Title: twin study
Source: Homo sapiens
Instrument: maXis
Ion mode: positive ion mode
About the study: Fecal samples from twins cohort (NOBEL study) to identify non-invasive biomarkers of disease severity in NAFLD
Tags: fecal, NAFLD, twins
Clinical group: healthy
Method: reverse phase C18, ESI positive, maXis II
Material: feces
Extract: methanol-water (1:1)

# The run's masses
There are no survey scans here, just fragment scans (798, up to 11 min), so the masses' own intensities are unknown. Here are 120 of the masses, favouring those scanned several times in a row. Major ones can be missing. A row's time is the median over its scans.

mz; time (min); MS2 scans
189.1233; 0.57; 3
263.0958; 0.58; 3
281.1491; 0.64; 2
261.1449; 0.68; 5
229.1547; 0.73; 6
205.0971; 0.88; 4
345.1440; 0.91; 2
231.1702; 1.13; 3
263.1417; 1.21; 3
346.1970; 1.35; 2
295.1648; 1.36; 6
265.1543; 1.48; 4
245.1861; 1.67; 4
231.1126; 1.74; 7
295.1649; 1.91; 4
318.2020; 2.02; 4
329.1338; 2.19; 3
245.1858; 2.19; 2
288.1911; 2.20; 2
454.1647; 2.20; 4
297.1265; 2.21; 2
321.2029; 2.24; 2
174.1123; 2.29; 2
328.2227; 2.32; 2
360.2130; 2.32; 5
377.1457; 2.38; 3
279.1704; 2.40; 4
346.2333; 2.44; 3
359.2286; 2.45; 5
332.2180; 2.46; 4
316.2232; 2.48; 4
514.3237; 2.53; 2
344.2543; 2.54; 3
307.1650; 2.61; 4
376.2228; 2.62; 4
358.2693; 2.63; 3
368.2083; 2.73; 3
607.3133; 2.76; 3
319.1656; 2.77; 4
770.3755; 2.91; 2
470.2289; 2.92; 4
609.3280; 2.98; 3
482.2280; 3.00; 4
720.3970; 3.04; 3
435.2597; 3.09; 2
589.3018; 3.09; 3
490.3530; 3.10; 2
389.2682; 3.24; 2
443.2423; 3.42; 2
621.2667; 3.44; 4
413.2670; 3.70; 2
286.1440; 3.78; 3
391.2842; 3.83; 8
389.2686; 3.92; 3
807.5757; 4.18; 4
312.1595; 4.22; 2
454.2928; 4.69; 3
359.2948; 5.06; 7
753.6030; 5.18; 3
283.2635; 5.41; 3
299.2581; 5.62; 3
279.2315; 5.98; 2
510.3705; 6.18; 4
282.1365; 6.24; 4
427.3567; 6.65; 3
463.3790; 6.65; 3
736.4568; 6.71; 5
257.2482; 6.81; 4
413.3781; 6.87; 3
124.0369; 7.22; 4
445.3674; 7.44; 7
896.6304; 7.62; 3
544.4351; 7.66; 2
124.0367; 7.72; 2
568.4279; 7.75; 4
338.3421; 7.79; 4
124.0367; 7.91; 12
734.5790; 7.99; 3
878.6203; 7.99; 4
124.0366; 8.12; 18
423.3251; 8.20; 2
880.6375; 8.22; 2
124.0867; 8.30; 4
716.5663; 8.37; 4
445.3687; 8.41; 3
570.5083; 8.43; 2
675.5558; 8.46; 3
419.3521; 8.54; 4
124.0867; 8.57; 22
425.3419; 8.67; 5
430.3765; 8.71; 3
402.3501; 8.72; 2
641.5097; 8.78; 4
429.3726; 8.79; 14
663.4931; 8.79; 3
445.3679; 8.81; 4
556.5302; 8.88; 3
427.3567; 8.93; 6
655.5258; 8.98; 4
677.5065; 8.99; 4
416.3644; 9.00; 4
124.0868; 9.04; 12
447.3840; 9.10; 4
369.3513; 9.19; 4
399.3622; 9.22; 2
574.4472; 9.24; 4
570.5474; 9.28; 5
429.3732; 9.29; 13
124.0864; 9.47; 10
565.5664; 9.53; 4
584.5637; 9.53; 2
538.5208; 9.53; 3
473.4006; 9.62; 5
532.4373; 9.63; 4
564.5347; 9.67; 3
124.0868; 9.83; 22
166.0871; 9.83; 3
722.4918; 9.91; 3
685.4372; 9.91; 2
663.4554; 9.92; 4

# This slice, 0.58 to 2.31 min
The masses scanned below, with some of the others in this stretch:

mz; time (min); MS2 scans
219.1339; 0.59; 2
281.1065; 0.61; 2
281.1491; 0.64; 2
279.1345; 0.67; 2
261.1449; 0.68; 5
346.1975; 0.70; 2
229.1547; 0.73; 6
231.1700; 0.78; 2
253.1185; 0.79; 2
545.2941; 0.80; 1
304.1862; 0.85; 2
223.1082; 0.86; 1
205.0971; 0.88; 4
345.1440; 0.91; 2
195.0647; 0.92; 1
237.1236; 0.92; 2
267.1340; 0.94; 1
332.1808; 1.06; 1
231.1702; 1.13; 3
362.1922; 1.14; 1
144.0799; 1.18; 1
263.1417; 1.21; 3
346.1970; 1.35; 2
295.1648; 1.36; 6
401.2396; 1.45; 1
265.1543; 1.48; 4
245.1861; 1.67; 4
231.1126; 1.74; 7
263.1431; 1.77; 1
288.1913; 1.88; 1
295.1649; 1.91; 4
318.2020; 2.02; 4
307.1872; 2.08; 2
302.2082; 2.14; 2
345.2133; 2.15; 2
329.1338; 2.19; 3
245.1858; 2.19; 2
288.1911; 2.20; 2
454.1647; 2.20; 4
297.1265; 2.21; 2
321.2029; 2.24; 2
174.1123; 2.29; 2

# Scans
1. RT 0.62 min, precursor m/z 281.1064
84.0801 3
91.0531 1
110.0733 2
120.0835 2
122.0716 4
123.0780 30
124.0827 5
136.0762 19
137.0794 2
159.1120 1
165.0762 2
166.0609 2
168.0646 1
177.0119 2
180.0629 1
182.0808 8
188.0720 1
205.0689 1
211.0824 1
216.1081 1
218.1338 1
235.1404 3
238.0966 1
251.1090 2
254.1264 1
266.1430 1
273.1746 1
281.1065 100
Tentative composition C12H17N4O2S+. Another ion of the same compound would help confirm this.

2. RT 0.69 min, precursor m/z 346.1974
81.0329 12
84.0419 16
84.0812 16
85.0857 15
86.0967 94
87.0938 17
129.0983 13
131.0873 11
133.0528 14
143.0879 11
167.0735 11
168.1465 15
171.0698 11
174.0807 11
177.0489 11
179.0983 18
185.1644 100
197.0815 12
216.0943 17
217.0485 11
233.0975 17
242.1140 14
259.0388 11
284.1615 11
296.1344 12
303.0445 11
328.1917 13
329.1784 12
Composition C15H28N3O6+; not identified further. A better scan would help confirm this.

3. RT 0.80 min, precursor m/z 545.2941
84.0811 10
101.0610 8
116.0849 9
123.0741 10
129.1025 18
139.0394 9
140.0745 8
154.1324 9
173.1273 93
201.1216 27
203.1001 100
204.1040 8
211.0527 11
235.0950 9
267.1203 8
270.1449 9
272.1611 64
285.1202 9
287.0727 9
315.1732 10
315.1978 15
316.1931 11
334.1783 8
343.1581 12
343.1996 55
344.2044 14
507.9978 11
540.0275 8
By mass alone: 139.0394 C7H7O3+, 129.1025 C6H13N2O+, 84.0811 C5H10N+.

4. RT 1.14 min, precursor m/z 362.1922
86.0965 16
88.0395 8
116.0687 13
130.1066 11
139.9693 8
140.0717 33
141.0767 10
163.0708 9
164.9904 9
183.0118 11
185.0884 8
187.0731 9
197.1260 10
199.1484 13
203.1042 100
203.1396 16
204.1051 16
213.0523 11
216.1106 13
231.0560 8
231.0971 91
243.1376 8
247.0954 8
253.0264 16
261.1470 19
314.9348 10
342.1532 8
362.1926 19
By mass alone: 88.0395 C3H6NO2+, 86.0965 C5H12N+.

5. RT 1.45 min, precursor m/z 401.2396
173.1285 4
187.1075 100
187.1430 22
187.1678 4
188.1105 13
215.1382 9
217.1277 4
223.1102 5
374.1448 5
C18H33N4O6+; most likely C18H32N4O6 as [M+H]+. No structure assigned. Estimated probability 0.80.
Fragment ions: 173.1285 = C8H17N2O2+; 187.1075 = C8H15N2O3+; 215.1382 = C10H19N2O3+ loss of C8H14N2O3
Possible structures for C18H32N4O6 [M+H]+ (probability): 5% CCC(C)C(NC(=O)C(N)C(C)O)C(=O)N1CCCC1C(=O)NC(C)C(=O)O (in silico); 4% CC(C)CC(NC(=O)C(N)C(C)O)C(=O)N1CCCC1C(=O)NC(C)C(=O)O (in silico); 3% COC(=O)CNC(=O)C1CCCN1C(=O)C(CC(C)C)NC(=O)C(N)C(C)O (in silico); 88% other

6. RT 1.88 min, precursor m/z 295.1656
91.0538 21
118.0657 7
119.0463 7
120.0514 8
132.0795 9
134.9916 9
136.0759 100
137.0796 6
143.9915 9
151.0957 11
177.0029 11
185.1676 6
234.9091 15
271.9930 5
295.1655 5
[M+H]+ of C15H22N2O4; a weak lead is H-Tyr-Ile-OH, CCC(C)C(NC(=O)C(N)Cc1ccc(O)cc1)C(=O)O or something close to it. A better scan would help confirm this. Estimated probability 0.69.
Fragment ions: 91.0538 = C7H7+; 118.0657 = C8H8N+ loss of C7H15NO4; 136.0759 = C8H10NO+ loss of C7H13NO3; 151.0957 = C6H15O4+ loss of C9H8N2; 295.1655 = precursor
Possible structures for C15H22N2O4 [M+H]+ (probability): 13% H-Tyr-Ile-OH, CCC(C)C(NC(=O)C(N)Cc1ccc(O)cc1)C(=O)O; 7% H-Tyr-Leu-OH, CC(C)CC(NC(=O)C(N)Cc1ccc(O)cc1)C(=O)O; 3% CCCCC(NC(=O)C(N)Cc1ccc(O)cc1)C(=O)O; 77% other

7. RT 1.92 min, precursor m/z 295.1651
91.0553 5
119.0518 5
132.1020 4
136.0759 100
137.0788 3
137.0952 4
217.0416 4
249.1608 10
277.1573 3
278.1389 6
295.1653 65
[M+H]+ of C15H22N2O4; a weak lead is H-Tyr-Ile-OH, CCC(C)C(NC(=O)C(N)Cc1ccc(O)cc1)C(=O)O or something close to it. A better scan would help confirm this. Estimated probability 0.69.
Fragment ions: 136.0759 = C8H10NO+ loss of C7H13NO3; 249.1608 = C14H21N2O2+ loss of CH2O2; 278.1389 = C15H20NO4+ loss of NH3; 295.1653 = precursor
Possible structures for C15H22N2O4 [M+H]+ (probability): 13% H-Tyr-Ile-OH, CCC(C)C(NC(=O)C(N)Cc1ccc(O)cc1)C(=O)O; 7% H-Tyr-Leu-OH, CC(C)CC(NC(=O)C(N)Cc1ccc(O)cc1)C(=O)O; 3% CCCCC(NC(=O)C(N)Cc1ccc(O)cc1)C(=O)O; 77% other

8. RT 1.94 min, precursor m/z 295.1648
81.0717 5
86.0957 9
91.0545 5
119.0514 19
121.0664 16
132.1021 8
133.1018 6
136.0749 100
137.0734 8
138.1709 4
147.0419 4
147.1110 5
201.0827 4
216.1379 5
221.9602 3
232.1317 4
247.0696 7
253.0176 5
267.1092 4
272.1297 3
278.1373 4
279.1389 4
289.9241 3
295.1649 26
[M+H]+ of C15H22N2O4; a weak lead is H-Tyr-Leu-OH, CC(C)CC(NC(=O)C(N)Cc1ccc(O)cc1)C(=O)O or something close to it. A better scan would help confirm this. Estimated probability 0.69.
Fragment ions: 86.0957 = C5H12N+; 91.0545 = C7H7+; 132.1021 = C6H14NO2+ loss of C9H9NO2; 133.1018 = C10H13+ loss of C5H10N2O4; 136.0749 = C8H10NO+ loss of C7H13NO3; 216.1379 = C14H18NO+ loss of CH5NO3; 295.1649 = precursor

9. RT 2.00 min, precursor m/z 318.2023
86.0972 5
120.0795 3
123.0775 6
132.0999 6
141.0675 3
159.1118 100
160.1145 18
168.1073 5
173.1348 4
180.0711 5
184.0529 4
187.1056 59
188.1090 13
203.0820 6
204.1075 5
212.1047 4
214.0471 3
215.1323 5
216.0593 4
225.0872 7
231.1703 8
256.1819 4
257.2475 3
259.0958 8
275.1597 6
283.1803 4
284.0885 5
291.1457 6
C14H28N3O5+; most likely C14H27N3O5 as [M+H]+. No structure assigned. A better scan would help confirm this. Estimated probability 0.73.
Fragment ions: 86.0972 = C5H12N+; 159.1118 = C7H15N2O2+ loss of C7H13NO3; 231.1703 = C11H23N2O3+ loss of C3H5NO2; 275.1597 = C12H23N2O5+ loss of C2H5N
Possible structures for C14H27N3O5 [M+H]+ (probability): 16% Ser-Ile-Val, CCC(C)C(NC(=O)C(N)CO)C(=O)NC(C(=O)O)C(C)C; 7% Ser-Leu-Val, CC(C)CC(NC(=O)C(N)CO)C(=O)NC(C(=O)O)C(C)C; 5% Leu-Ser-Val, CC(C)CC(N)C(=O)NC(CO)C(=O)NC(C(=O)O)C(C)C; 72% other

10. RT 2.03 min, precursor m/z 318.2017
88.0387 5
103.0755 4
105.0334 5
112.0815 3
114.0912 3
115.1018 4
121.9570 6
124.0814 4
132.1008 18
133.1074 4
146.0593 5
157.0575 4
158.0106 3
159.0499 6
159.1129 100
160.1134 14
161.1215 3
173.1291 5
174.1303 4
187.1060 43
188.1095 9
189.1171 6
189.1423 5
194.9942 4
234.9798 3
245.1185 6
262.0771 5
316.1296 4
C14H28N3O5+; most likely C14H27N3O5 as [M+H]+. No structure assigned. A better scan would help confirm this. Estimated probability 0.71.
Fragment ions: 88.0387 = C3H6NO2+; 105.0334 = C7H5O+; 146.0593 = C9H8NO+; 159.1129 = C7H15N2O2+ loss of C7H13NO3; 173.1291 = C8H17N2O2+ loss of C6H11NO3
Possible structures for C14H27N3O5 [M+H]+ (probability): 14% Ser-Val-Ile, CCC(C)C(NC(=O)C(NC(=O)C(N)CO)C(C)C)C(=O)O; 8% Ser-Ile-Val, CCC(C)C(NC(=O)C(N)CO)C(=O)NC(C(=O)O)C(C)C; 7% Ser-Leu-Val, CC(C)CC(NC(=O)C(N)CO)C(=O)NC(C(=O)O)C(C)C; 6% Ser-Val-Leu, CC(C)CC(NC(=O)C(NC(=O)C(N)CO)C(C)C)C(=O)O; 5% Leu-Ser-Val, CC(C)CC(N)C(=O)NC(CO)C(=O)NC(C(=O)O)C(C)C; 60% other

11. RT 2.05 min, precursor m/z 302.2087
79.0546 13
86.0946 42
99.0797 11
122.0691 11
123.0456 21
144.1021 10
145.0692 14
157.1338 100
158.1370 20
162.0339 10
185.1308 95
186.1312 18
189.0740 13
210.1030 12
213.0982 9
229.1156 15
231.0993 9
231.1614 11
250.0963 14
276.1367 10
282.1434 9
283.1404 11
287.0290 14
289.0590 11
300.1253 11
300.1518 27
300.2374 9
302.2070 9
Tentative composition C14H28N3O4+. A better scan would help confirm this. Much of the strong signal is not assigned to this ion.

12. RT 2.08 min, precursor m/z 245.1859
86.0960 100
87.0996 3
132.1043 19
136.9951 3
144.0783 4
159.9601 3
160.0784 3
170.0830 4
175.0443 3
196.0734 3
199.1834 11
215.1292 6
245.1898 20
C12H25N2O3+; most likely C12H24N2O3 as [M+H]+. No structure assigned. A better scan would help confirm this. Estimated probability 0.90.
Fragment ions: 86.0960 = C5H12N+ loss of C7H13NO3
Possible structures for C12H24N2O3 [M+H]+ (probability): 25% Leucylleucine, CC(C)CC(N)C(=O)NC(CC(C)C)C(=O)O; 11% H-Leu-Ile-OH, CCC(C)C(NC(=O)C(N)CC(C)C)C(=O)O; 5% Isoleucylisoleucine, CCC(C)C(N)C(=O)NC(C(=O)O)C(C)CC; 4% H-Ile-Leu-OH, CCC(C)C(N)C(=O)NC(CC(C)C)C(=O)O; 55% other

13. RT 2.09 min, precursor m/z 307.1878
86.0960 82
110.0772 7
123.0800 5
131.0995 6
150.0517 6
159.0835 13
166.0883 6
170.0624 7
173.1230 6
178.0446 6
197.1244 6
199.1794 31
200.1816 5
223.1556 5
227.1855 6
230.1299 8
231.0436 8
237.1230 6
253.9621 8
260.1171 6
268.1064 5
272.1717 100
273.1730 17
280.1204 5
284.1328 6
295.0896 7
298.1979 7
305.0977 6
By mass alone: 123.0800 C8H11O+, 86.0960 C5H12N+.

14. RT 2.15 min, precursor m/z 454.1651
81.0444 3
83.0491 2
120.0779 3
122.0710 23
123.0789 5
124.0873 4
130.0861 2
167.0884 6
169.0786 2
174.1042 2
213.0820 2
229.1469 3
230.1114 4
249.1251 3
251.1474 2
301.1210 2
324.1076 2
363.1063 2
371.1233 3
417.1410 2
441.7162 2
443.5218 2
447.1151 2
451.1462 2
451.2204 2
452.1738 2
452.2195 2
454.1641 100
By mass alone: 130.0861 C6H12NO2+, 124.0873 C6H10N3+, 122.0710 C6H8N3+, 83.0491 C5H7O+, 81.0444 C4H5N2+.

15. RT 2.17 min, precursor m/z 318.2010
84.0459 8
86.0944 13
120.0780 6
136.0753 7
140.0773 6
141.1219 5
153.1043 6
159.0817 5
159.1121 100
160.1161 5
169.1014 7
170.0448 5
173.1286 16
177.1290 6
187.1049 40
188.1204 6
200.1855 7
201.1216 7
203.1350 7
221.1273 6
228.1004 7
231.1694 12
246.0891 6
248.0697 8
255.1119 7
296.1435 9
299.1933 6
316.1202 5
C14H28N3O5+; most likely C14H27N3O5 as [M+H]+. No structure assigned. A better scan would help confirm this. Estimated probability 0.80.
Fragment ions: 136.0753 = C8H10NO+; 159.1121 = C7H15N2O2+ loss of C7H13NO3; 169.1014 = C13H13+; 170.0448 = C7H8NO4+; 173.1286 = C8H17N2O2+ loss of C6H11NO3; 231.1694 = C11H23N2O3+ loss of C3H5NO2
Possible structures for C14H27N3O5 [M+H]+ (probability): 21% Ser-Ile-Val, CCC(C)C(NC(=O)C(N)CO)C(=O)NC(C(=O)O)C(C)C; 15% Ser-Leu-Val, CC(C)CC(NC(=O)C(N)CO)C(=O)NC(C(=O)O)C(C)C; 3% Leu-Ser-Val, CC(C)CC(N)C(=O)NC(CO)C(=O)NC(C(=O)O)C(C)C; 61% other

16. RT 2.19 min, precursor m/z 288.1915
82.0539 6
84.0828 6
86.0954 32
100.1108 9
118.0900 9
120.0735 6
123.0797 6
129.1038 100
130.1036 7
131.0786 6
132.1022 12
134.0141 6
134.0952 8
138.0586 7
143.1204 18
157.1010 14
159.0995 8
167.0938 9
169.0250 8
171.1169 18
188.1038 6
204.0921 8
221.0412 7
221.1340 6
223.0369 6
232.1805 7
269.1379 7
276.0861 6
Tentative composition C13H26N3O4+. Much of the strong signal is not assigned to this ion.

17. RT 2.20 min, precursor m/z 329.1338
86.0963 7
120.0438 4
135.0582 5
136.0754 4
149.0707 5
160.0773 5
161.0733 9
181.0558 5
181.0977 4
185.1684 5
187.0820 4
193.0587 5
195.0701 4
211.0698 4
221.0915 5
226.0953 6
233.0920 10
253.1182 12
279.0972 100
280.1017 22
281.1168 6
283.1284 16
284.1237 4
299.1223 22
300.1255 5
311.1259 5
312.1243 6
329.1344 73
C14H21N2O7+; most likely C14H20N2O7 as [M+H]+. No structure assigned. A better scan would help confirm this. Estimated probability 0.90.
Fragment ions: 86.0963 = C5H12N+; 120.0438 = C7H6NO+; 136.0754 = C8H10NO+ loss of C6H11NO6; 149.0707 = C8H9N2O+ loss of C6H12O6; 221.0915 = C11H13N2O3+ loss of C3H8O4; 233.0920 = C12H13N2O3+; 253.1182 = C12H17N2O4+ loss of C2H4O3; 279.0972 = C13H15N2O5+; 283.1284 = C13H19N2O5+ loss of CH2O2; 329.1344 = precursor
Possible structures for C14H20N2O7 [M+H]+ (probability): 9% COC1=C(NCC(=O)O)C=C(CO)CC1=NC(C(=O)O)C(C)O (in silico); 6% CC=C(NC1=C(OC)C(=NCC(=O)O)CC(O)(CO)C1)C(=O)O; 85% other

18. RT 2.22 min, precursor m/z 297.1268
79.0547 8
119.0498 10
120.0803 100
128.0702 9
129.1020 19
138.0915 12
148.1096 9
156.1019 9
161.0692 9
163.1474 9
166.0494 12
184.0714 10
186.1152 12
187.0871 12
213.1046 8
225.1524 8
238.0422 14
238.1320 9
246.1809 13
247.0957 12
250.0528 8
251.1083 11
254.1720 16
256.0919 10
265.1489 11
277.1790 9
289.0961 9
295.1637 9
Tentative composition C14H21N2O3S+. A better scan would help confirm this. Estimated probability 0.72.
Fragment ions: 79.0547 = C6H7+; 119.0498 = C8H7O+ loss of C6H14N2O2S; 120.0803 = C8H10N+ loss of C6H11NO3S; 128.0702 = C6H10NO2+ loss of C8H11NOS; 129.1020 = C6H13N2O+ loss of C8H8O2S; 138.0915 = C8H12NO+ loss of C6H9NO2S; 156.1019 = C8H14NO2+ loss of C6H7NOS; 163.1474 = C12H19+ loss of C2H2N2O3S; 166.0494 = C8H8NO3+ loss of C6H13NS; 186.1152 = C12H14N2+•; 187.0871 = C11H11N2O+

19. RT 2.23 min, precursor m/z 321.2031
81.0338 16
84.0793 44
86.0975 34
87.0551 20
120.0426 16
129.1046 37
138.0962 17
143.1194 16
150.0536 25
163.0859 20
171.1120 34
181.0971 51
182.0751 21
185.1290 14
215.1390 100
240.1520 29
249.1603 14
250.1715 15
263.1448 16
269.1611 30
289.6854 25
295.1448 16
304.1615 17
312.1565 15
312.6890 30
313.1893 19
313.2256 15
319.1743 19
By mass alone: 87.0551 C3H7N2O+, 81.0338 C5H5O+.

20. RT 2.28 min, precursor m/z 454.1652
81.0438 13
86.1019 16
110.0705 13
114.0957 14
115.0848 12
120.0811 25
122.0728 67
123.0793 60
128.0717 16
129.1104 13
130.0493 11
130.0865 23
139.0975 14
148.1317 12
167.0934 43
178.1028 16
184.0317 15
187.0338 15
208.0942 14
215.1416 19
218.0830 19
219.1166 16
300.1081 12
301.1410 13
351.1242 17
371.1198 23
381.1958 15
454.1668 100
By mass alone: 139.0975 C6H11N4+, 130.0865 C6H12NO2+, 120.0811 C8H10N+.

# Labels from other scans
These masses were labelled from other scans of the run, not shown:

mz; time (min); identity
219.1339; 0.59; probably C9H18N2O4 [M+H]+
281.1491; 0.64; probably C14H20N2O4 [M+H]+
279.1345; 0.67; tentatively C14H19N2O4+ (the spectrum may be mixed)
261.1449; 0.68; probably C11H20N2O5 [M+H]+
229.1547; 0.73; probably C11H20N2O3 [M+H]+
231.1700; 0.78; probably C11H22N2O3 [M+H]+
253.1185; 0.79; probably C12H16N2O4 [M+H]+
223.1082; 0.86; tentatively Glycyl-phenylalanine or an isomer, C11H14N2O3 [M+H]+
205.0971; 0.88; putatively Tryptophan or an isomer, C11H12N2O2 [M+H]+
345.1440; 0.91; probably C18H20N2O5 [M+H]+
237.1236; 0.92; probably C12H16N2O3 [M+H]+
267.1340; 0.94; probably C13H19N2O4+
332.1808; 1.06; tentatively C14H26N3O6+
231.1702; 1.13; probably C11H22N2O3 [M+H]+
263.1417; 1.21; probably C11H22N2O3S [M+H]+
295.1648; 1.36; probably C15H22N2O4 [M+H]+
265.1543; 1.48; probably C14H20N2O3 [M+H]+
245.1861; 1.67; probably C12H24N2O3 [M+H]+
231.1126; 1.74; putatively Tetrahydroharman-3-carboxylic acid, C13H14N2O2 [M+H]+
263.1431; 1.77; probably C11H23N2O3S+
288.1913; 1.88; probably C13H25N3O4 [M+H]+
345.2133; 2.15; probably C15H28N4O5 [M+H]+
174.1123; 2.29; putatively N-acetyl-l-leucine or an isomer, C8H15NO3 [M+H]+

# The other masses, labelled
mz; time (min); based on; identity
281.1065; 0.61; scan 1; tentatively C12H17N4O2S+
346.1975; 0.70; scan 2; probably C15H28N3O6+
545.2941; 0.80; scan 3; unknown
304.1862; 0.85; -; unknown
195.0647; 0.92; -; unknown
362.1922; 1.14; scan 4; unknown
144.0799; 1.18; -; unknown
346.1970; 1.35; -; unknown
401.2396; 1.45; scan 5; probably C18H32N4O6 [M+H]+
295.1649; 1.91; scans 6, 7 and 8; tentatively H-Tyr-Ile-OH or an isomer, C15H22N2O4 [M+H]+
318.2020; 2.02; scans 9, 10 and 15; probably C14H27N3O5 [M+H]+
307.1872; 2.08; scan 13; unknown
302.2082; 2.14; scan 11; tentatively C14H28N3O4+ (the spectrum may be mixed)
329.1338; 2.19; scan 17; probably C14H20N2O7 [M+H]+
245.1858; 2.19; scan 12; probably C12H24N2O3 [M+H]+
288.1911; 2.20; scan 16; tentatively C13H26N3O4+ (the spectrum may be mixed)
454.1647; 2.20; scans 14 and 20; unknown
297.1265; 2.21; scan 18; tentatively C14H21N2O3S+
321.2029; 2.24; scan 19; unknown